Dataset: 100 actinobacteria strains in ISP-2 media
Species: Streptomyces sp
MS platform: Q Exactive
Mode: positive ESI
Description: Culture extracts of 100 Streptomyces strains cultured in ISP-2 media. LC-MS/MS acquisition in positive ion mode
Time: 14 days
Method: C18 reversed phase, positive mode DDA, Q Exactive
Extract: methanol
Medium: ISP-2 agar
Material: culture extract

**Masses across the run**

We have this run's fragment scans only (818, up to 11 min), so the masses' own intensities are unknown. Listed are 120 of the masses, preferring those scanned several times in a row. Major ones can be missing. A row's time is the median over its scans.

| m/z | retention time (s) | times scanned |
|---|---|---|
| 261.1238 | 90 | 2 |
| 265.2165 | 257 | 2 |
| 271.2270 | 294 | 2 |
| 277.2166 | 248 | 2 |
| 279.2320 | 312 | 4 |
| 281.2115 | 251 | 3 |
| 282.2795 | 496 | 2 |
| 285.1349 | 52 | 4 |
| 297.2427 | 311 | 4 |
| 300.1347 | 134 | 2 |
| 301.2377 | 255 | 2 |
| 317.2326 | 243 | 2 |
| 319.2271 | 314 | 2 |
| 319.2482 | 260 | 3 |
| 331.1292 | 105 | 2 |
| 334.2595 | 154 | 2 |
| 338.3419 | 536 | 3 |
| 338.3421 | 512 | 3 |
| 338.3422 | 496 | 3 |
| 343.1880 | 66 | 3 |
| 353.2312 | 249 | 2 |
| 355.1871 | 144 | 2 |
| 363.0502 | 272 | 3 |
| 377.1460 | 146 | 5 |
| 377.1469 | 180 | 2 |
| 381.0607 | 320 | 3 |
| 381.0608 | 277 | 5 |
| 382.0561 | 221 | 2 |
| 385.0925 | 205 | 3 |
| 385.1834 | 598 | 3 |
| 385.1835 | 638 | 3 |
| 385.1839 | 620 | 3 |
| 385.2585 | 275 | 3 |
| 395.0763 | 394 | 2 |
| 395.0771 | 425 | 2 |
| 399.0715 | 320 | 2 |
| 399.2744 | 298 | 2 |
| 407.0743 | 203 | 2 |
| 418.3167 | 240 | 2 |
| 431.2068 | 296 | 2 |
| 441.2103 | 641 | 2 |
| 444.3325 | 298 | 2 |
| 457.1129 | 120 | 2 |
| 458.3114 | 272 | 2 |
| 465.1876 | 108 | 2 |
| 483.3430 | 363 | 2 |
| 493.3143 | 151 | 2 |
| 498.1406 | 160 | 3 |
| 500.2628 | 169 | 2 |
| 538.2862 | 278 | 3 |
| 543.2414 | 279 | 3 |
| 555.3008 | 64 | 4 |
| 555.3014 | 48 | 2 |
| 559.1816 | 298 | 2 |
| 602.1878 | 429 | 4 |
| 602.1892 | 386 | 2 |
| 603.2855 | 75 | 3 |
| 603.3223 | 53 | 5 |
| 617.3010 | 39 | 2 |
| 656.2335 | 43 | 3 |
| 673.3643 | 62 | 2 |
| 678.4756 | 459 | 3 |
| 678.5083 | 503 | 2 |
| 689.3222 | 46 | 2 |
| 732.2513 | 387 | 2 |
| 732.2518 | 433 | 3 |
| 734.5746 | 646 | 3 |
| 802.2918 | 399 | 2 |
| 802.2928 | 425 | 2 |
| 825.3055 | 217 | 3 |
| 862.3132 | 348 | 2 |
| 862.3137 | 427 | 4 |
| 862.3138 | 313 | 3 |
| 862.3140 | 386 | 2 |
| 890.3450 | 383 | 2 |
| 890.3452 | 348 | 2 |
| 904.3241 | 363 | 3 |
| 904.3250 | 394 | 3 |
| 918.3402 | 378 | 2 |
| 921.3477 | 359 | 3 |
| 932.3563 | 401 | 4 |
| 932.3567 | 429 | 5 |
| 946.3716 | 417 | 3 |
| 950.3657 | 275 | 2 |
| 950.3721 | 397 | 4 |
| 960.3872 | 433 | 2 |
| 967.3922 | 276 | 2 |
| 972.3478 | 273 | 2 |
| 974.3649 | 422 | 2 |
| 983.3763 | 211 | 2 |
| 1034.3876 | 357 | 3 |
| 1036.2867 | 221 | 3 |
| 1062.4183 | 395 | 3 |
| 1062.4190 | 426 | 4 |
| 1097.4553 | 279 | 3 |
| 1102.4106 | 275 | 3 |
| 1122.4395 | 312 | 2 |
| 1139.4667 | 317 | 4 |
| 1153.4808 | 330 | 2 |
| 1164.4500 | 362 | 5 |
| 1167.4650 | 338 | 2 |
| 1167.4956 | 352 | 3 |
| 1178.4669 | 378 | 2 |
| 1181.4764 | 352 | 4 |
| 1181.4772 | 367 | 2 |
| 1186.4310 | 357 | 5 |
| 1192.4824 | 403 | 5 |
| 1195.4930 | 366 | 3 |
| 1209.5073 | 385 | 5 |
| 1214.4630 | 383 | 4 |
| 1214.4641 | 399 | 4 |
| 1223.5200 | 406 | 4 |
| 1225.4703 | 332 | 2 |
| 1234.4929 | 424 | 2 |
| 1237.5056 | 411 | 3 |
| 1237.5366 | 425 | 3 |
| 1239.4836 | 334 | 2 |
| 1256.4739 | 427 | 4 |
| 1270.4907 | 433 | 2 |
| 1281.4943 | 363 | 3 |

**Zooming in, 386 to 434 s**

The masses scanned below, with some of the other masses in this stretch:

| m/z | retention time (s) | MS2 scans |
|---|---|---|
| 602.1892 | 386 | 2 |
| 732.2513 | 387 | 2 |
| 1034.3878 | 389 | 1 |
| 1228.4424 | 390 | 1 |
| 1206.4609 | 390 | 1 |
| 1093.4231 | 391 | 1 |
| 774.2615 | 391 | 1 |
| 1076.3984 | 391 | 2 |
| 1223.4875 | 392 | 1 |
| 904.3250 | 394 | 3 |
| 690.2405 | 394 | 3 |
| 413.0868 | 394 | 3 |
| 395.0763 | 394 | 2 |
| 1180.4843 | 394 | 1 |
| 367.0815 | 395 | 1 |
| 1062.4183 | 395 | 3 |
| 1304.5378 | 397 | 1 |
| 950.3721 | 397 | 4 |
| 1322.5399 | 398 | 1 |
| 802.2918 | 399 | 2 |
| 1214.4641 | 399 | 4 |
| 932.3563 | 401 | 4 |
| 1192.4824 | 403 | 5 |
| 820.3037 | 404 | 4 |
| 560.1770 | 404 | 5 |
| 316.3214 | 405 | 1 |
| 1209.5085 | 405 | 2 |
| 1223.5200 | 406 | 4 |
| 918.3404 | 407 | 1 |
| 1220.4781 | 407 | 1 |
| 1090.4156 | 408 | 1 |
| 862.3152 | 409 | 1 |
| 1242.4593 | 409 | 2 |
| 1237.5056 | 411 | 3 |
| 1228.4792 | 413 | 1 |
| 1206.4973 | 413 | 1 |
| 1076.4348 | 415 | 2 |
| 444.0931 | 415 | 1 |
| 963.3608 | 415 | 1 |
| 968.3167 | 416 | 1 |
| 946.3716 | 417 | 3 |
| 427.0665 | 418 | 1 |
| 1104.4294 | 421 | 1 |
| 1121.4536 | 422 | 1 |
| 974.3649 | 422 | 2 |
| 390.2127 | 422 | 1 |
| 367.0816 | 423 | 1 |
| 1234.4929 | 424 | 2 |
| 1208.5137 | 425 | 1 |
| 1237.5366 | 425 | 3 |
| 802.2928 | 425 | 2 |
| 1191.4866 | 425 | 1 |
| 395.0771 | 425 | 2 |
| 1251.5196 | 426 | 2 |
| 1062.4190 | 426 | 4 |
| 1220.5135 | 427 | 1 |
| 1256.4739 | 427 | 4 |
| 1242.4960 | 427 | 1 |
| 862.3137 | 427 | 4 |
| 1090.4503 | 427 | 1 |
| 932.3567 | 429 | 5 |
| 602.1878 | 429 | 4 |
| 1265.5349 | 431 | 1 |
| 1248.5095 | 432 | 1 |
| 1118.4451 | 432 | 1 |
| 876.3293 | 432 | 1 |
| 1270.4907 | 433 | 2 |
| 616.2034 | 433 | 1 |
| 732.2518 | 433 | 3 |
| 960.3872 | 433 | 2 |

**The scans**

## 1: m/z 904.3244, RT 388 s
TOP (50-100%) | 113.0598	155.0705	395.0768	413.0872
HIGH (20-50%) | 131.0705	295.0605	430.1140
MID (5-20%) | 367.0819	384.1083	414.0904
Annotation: Low-mass fragments fit 155.0705 C8H11O3+, 131.0705 C6H11O3+, 113.0598 C6H9O2+.

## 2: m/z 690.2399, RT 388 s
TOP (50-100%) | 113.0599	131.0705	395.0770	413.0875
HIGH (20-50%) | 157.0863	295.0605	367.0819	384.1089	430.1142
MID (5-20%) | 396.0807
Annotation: C33H40NO15+; most likely C33H39NO15 as [M+H]+. No structure assigned.
Peaks: 430.1142: C21H20NO9+; 413.0875: C21H17O9+; 395.0770: C21H15O8+; 384.1089: C20H18NO7+; 367.0819: C20H15O7+; 295.0605: C17H11O5+; 157.0863: C8H13O3+; 131.0705: C6H11O3+; 113.0599: C6H9O2+

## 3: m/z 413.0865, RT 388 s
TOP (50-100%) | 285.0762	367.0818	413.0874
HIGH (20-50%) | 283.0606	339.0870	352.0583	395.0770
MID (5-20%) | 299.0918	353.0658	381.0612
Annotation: C21H17O9+; most likely C21H16O9 as [M+H]+. No structure assigned.
Peaks: 413.0874: precursor; 395.0770: C21H15O8+ (H2O lost); 381.0612: C20H13O8+ (CH4O lost); 367.0818: C20H15O7+ (CH2O2 lost); 353.0658: C19H13O7+ (C2H4O2 lost); 352.0583: C19H12O7+•; 339.0870: C19H15O6+ (C2H2O3 lost); 299.0918: C17H15O5+; 285.0762: C16H13O5+; 283.0606: C16H11O5+

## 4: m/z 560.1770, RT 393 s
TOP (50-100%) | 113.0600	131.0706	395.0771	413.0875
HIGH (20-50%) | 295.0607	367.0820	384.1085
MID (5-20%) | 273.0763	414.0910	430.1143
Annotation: C27H30NO12+; most likely C27H29NO12 as [M+H]+. No structure assigned.
Peaks: 430.1143: C21H20NO9+; 413.0875: C21H17O9+; 395.0771: C21H15O8+; 384.1085: C20H18NO7+; 367.0820: C20H15O7+; 295.0607: C17H11O5+; 273.0763: C15H13O5+; 131.0706: C6H11O3+; 113.0600: C6H9O2+

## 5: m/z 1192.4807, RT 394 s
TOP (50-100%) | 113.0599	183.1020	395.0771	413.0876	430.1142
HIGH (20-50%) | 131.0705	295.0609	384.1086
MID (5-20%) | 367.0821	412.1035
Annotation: Low-mass fragments fit 131.0705 C6H11O3+, 113.0599 C6H9O2+.

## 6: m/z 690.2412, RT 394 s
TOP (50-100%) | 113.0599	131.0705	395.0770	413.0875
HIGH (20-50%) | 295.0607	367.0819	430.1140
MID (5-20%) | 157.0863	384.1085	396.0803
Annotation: C33H40NO15+; most likely C33H39NO15 as [M+H]+. No structure assigned.
Peaks: 430.1140: C21H20NO9+; 413.0875: C21H17O9+; 395.0770: C21H15O8+; 384.1085: C20H18NO7+; 367.0819: C20H15O7+; 295.0607: C17H11O5+; 157.0863: C8H13O3+; 131.0705: C6H11O3+; 113.0599: C6H9O2+

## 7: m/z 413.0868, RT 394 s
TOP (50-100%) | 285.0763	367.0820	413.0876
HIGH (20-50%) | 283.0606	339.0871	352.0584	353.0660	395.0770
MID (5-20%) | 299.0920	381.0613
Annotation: Ion formula C21H17O9+; adduct and structure open.
Peaks: 413.0876: precursor; 395.0770: C21H15O8+ (H2O lost); 381.0613: C20H13O8+ (CH4O lost); 367.0820: C20H15O7+ (CH2O2 lost); 353.0660: C19H13O7+ (C2H4O2 lost); 352.0584: C19H12O7+•; 339.0871: C19H15O6+ (C2H2O3 lost); 299.0920: C17H15O5+; 285.0763: C16H13O5+; 283.0606: C16H11O5+

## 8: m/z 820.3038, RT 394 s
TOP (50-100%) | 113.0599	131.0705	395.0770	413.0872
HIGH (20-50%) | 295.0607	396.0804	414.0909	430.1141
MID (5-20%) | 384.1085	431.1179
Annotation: Ion formula C39H50NO18+; adduct and structure open.
Peaks: 430.1141: C21H20NO9+; 413.0872: C21H17O9+; 395.0770: C21H15O8+; 384.1085: C20H18NO7+; 295.0607: C17H11O5+; 131.0705: C6H11O3+; 113.0599: C6H9O2+

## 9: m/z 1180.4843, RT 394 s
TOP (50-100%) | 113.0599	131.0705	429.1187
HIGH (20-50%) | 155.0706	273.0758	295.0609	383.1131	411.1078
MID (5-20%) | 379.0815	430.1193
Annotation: Low-mass fragments fit 155.0706 C8H11O3+, 131.0705 C6H11O3+, 113.0599 C6H9O2+.

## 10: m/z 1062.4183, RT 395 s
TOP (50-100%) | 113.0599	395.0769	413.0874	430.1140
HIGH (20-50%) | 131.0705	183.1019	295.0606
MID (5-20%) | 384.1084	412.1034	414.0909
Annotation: Low-mass fragments fit 131.0705 C6H11O3+, 113.0599 C6H9O2+.

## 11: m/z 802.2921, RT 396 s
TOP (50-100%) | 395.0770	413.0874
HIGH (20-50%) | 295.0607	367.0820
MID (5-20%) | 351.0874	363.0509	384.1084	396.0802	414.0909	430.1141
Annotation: Ion formula C39H48NO17+; adduct and structure open. Another ion of the same compound would help confirm this.
Peaks: 430.1141: C21H20NO9+; 413.0874: C21H17O9+; 395.0770: C21H15O8+; 384.1084: C20H18NO7+; 367.0820: C20H15O7+; 363.0509: C20H11O7+; 351.0874: C20H15O6+; 295.0607: C17H11O5+

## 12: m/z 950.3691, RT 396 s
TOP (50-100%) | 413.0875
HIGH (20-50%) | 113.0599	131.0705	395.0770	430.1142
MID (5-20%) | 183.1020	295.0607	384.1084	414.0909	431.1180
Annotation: Low-mass fragments fit 131.0705 C6H11O3+, 113.0599 C6H9O2+.

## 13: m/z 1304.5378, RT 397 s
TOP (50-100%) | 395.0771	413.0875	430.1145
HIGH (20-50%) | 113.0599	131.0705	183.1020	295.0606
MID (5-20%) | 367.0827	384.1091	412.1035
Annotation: Low-mass fragments fit 131.0705 C6H11O3+, 113.0599 C6H9O2+.

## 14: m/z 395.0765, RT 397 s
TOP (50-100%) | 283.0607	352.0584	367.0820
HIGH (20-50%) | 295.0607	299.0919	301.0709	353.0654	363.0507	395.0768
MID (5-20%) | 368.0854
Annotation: C21H15O8+; most likely C21H14O8 as [M+H]+. No structure assigned.
Peaks: 395.0768: precursor; 367.0820: C20H15O7+ (CO lost); 363.0507: C20H11O7+ (CH4O lost); 353.0654: C19H13O7+ (C2H2O lost); 352.0584: C19H12O7+•; 295.0607: C17H11O5+; 283.0607: C16H11O5+

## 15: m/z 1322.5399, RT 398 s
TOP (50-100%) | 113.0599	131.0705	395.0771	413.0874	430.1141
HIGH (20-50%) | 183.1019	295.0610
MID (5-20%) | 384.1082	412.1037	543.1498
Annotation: Low-mass fragments fit 131.0705 C6H11O3+, 113.0599 C6H9O2+.

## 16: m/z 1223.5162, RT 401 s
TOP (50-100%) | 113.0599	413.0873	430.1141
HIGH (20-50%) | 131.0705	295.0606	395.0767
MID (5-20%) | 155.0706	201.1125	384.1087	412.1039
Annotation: Low-mass fragments fit 155.0706 C8H11O3+, 131.0705 C6H11O3+, 113.0599 C6H9O2+.

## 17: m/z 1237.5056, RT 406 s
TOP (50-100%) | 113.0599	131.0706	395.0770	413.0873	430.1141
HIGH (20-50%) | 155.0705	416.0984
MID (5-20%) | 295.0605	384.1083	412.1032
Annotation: Low-mass fragments fit 155.0705 C8H11O3+, 131.0706 C6H11O3+, 113.0599 C6H9O2+.

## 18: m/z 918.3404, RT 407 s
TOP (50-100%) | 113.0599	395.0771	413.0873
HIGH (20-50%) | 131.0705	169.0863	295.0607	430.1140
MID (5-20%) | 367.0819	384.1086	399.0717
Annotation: Low-mass fragments fit 131.0705 C6H11O3+, 113.0599 C6H9O2+.

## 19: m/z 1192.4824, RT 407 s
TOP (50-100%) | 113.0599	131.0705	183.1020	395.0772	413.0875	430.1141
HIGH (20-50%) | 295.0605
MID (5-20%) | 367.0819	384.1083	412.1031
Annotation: Low-mass fragments fit 131.0705 C6H11O3+, 113.0599 C6H9O2+.

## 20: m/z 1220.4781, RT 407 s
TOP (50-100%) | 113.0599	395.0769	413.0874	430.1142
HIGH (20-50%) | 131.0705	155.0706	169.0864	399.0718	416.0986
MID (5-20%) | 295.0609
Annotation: Low-mass fragments fit 155.0706 C8H11O3+, 131.0705 C6H11O3+, 113.0599 C6H9O2+.

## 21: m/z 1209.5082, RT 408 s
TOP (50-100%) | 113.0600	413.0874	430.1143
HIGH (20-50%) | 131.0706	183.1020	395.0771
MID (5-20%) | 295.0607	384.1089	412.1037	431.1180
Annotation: Low-mass fragments fit 131.0706 C6H11O3+, 113.0600 C6H9O2+.

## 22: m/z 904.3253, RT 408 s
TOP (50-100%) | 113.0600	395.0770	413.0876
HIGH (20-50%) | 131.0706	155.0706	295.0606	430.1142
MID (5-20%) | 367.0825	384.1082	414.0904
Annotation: Low-mass fragments fit 155.0706 C8H11O3+, 131.0706 C6H11O3+, 113.0600 C6H9O2+.

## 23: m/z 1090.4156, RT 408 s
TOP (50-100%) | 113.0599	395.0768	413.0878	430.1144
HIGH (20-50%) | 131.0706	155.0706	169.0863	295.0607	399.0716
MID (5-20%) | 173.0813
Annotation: Low-mass fragments fit 155.0706 C8H11O3+, 131.0706 C6H11O3+, 113.0599 C6H9O2+.

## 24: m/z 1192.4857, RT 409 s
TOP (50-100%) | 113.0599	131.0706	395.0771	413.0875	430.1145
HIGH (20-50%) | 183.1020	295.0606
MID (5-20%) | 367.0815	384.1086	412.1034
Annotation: Low-mass fragments fit 131.0706 C6H11O3+, 113.0599 C6H9O2+.

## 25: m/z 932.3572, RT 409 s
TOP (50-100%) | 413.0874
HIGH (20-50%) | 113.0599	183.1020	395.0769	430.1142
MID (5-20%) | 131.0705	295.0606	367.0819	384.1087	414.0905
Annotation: Ion formula probably C45H58NO20+.
Peaks: 430.1142: C21H20NO9+; 413.0874: C21H17O9+; 395.0769: C21H15O8+; 384.1087: C20H18NO7+; 367.0819: C20H15O7+; 295.0606: C17H11O5+; 183.1020: C10H15O3+; 131.0705: C6H11O3+; 113.0599: C6H9O2+

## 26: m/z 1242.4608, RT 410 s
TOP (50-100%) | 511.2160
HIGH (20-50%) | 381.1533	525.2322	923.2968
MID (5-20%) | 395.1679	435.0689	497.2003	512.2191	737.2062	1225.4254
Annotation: Unassigned.

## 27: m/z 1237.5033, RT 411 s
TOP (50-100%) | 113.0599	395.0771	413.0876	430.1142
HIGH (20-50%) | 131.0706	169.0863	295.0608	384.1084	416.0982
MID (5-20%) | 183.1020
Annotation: Low-mass fragments fit 131.0706 C6H11O3+, 113.0599 C6H9O2+.

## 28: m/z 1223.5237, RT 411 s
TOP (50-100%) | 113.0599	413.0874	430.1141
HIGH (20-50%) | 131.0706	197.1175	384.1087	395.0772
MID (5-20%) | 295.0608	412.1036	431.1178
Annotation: Low-mass fragments fit 131.0706 C6H11O3+, 113.0599 C6H9O2+.

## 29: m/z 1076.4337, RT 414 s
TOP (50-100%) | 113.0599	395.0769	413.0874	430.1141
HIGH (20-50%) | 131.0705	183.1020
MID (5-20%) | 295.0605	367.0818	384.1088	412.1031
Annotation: Low-mass fragments fit 131.0705 C6H11O3+, 113.0599 C6H9O2+.

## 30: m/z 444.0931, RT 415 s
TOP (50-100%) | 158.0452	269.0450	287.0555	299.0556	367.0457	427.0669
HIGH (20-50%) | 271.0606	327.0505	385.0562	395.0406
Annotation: Ion formula C21H18NO10+; adduct and structure open.
Peaks: 427.0669: C21H15O10+ (NH3 lost); 395.0406: C20H11O9+; 385.0562: C19H13O9+ (C2H5NO lost); 367.0457: C19H11O8+ (C2H7NO2 lost); 327.0505: C17H11O7+; 299.0556: C16H11O6+; 287.0555: C15H11O6+; 271.0606: C15H11O5+; 269.0450: C15H9O5+; 158.0452: C6H8NO4+

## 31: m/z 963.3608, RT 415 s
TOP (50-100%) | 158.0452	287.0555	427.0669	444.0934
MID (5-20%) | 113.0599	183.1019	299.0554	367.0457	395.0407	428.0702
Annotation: Low-mass fragments fit 113.0599 C6H9O2+.

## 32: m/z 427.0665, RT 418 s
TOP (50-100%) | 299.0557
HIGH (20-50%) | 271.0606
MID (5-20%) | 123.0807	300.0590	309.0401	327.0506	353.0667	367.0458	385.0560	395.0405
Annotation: Ion formula probably C21H15O10+.
Peaks: 395.0405: C20H11O9+ (CH4O lost); 385.0560: C19H13O9+ (C2H2O lost); 367.0458: C19H11O8+ (C2H4O2 lost); 353.0667: C19H13O7+ (C2H2O3 lost); 327.0506: C17H11O7+; 309.0401: C17H9O6+; 299.0557: C16H11O6+; 271.0606: C15H11O5+

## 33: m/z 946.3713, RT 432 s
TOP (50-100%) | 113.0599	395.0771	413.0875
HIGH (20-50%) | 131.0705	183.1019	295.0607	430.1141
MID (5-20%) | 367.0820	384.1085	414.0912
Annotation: Ion formula probably C46H60NO20+.
Peaks: 430.1141: C21H20NO9+; 413.0875: C21H17O9+; 395.0771: C21H15O8+; 384.1085: C20H18NO7+; 367.0820: C20H15O7+; 295.0607: C17H11O5+; 183.1019: C10H15O3+; 131.0705: C6H11O3+; 113.0599: C6H9O2+

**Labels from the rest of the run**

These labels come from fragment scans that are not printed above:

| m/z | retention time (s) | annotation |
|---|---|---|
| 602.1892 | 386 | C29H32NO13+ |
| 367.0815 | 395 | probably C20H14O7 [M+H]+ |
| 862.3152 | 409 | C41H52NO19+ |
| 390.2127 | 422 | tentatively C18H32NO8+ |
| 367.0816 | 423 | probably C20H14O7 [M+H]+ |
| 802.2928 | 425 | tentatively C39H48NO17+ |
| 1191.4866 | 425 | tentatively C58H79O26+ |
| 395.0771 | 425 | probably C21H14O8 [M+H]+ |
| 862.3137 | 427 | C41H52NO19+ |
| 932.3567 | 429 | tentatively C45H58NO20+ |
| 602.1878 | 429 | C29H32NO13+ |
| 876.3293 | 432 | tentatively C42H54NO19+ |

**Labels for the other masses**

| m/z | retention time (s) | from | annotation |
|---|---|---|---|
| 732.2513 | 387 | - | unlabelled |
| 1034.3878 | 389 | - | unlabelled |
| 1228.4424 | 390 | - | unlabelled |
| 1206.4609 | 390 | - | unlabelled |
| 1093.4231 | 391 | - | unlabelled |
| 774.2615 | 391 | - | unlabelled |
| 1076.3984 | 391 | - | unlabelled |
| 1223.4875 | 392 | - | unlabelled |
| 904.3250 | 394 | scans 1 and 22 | unlabelled |
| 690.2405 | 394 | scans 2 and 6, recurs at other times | probably C33H39NO15 [M+H]+ (perhaps background, or a peak's tail) |
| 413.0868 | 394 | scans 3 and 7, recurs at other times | probably C21H16O9 [M+H]+ (perhaps background, or a peak's tail) |
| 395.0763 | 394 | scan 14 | probably C21H14O8 [M+H]+ |
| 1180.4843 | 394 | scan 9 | unlabelled |
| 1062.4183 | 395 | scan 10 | unlabelled |
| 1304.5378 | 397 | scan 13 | unlabelled |
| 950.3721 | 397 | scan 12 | unlabelled |
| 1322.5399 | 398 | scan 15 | unlabelled |
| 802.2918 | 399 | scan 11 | probably C39H48NO17+ |
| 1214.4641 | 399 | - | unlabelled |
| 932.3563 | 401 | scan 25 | tentatively C45H58NO20+ |
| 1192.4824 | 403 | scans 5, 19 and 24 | unlabelled |
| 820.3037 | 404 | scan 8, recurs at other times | C39H50NO18+ (perhaps background, or a peak's tail) |
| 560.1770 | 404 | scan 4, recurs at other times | probably C27H29NO12 [M+H]+ (perhaps background, or a peak's tail) |
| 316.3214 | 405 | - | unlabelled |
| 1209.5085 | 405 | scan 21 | unlabelled |
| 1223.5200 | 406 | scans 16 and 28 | unlabelled |
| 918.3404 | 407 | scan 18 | unlabelled |
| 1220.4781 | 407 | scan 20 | unlabelled |
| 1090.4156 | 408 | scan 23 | unlabelled |
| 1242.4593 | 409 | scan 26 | unlabelled |
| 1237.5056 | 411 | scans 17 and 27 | unlabelled |
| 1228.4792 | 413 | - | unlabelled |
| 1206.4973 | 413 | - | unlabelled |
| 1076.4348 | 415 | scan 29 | unlabelled |
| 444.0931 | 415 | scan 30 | C21H18NO10+ |
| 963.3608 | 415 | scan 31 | unlabelled |
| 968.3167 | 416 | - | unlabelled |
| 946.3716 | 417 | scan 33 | tentatively C46H60NO20+ |
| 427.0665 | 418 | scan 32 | tentatively C21H15O10+ |
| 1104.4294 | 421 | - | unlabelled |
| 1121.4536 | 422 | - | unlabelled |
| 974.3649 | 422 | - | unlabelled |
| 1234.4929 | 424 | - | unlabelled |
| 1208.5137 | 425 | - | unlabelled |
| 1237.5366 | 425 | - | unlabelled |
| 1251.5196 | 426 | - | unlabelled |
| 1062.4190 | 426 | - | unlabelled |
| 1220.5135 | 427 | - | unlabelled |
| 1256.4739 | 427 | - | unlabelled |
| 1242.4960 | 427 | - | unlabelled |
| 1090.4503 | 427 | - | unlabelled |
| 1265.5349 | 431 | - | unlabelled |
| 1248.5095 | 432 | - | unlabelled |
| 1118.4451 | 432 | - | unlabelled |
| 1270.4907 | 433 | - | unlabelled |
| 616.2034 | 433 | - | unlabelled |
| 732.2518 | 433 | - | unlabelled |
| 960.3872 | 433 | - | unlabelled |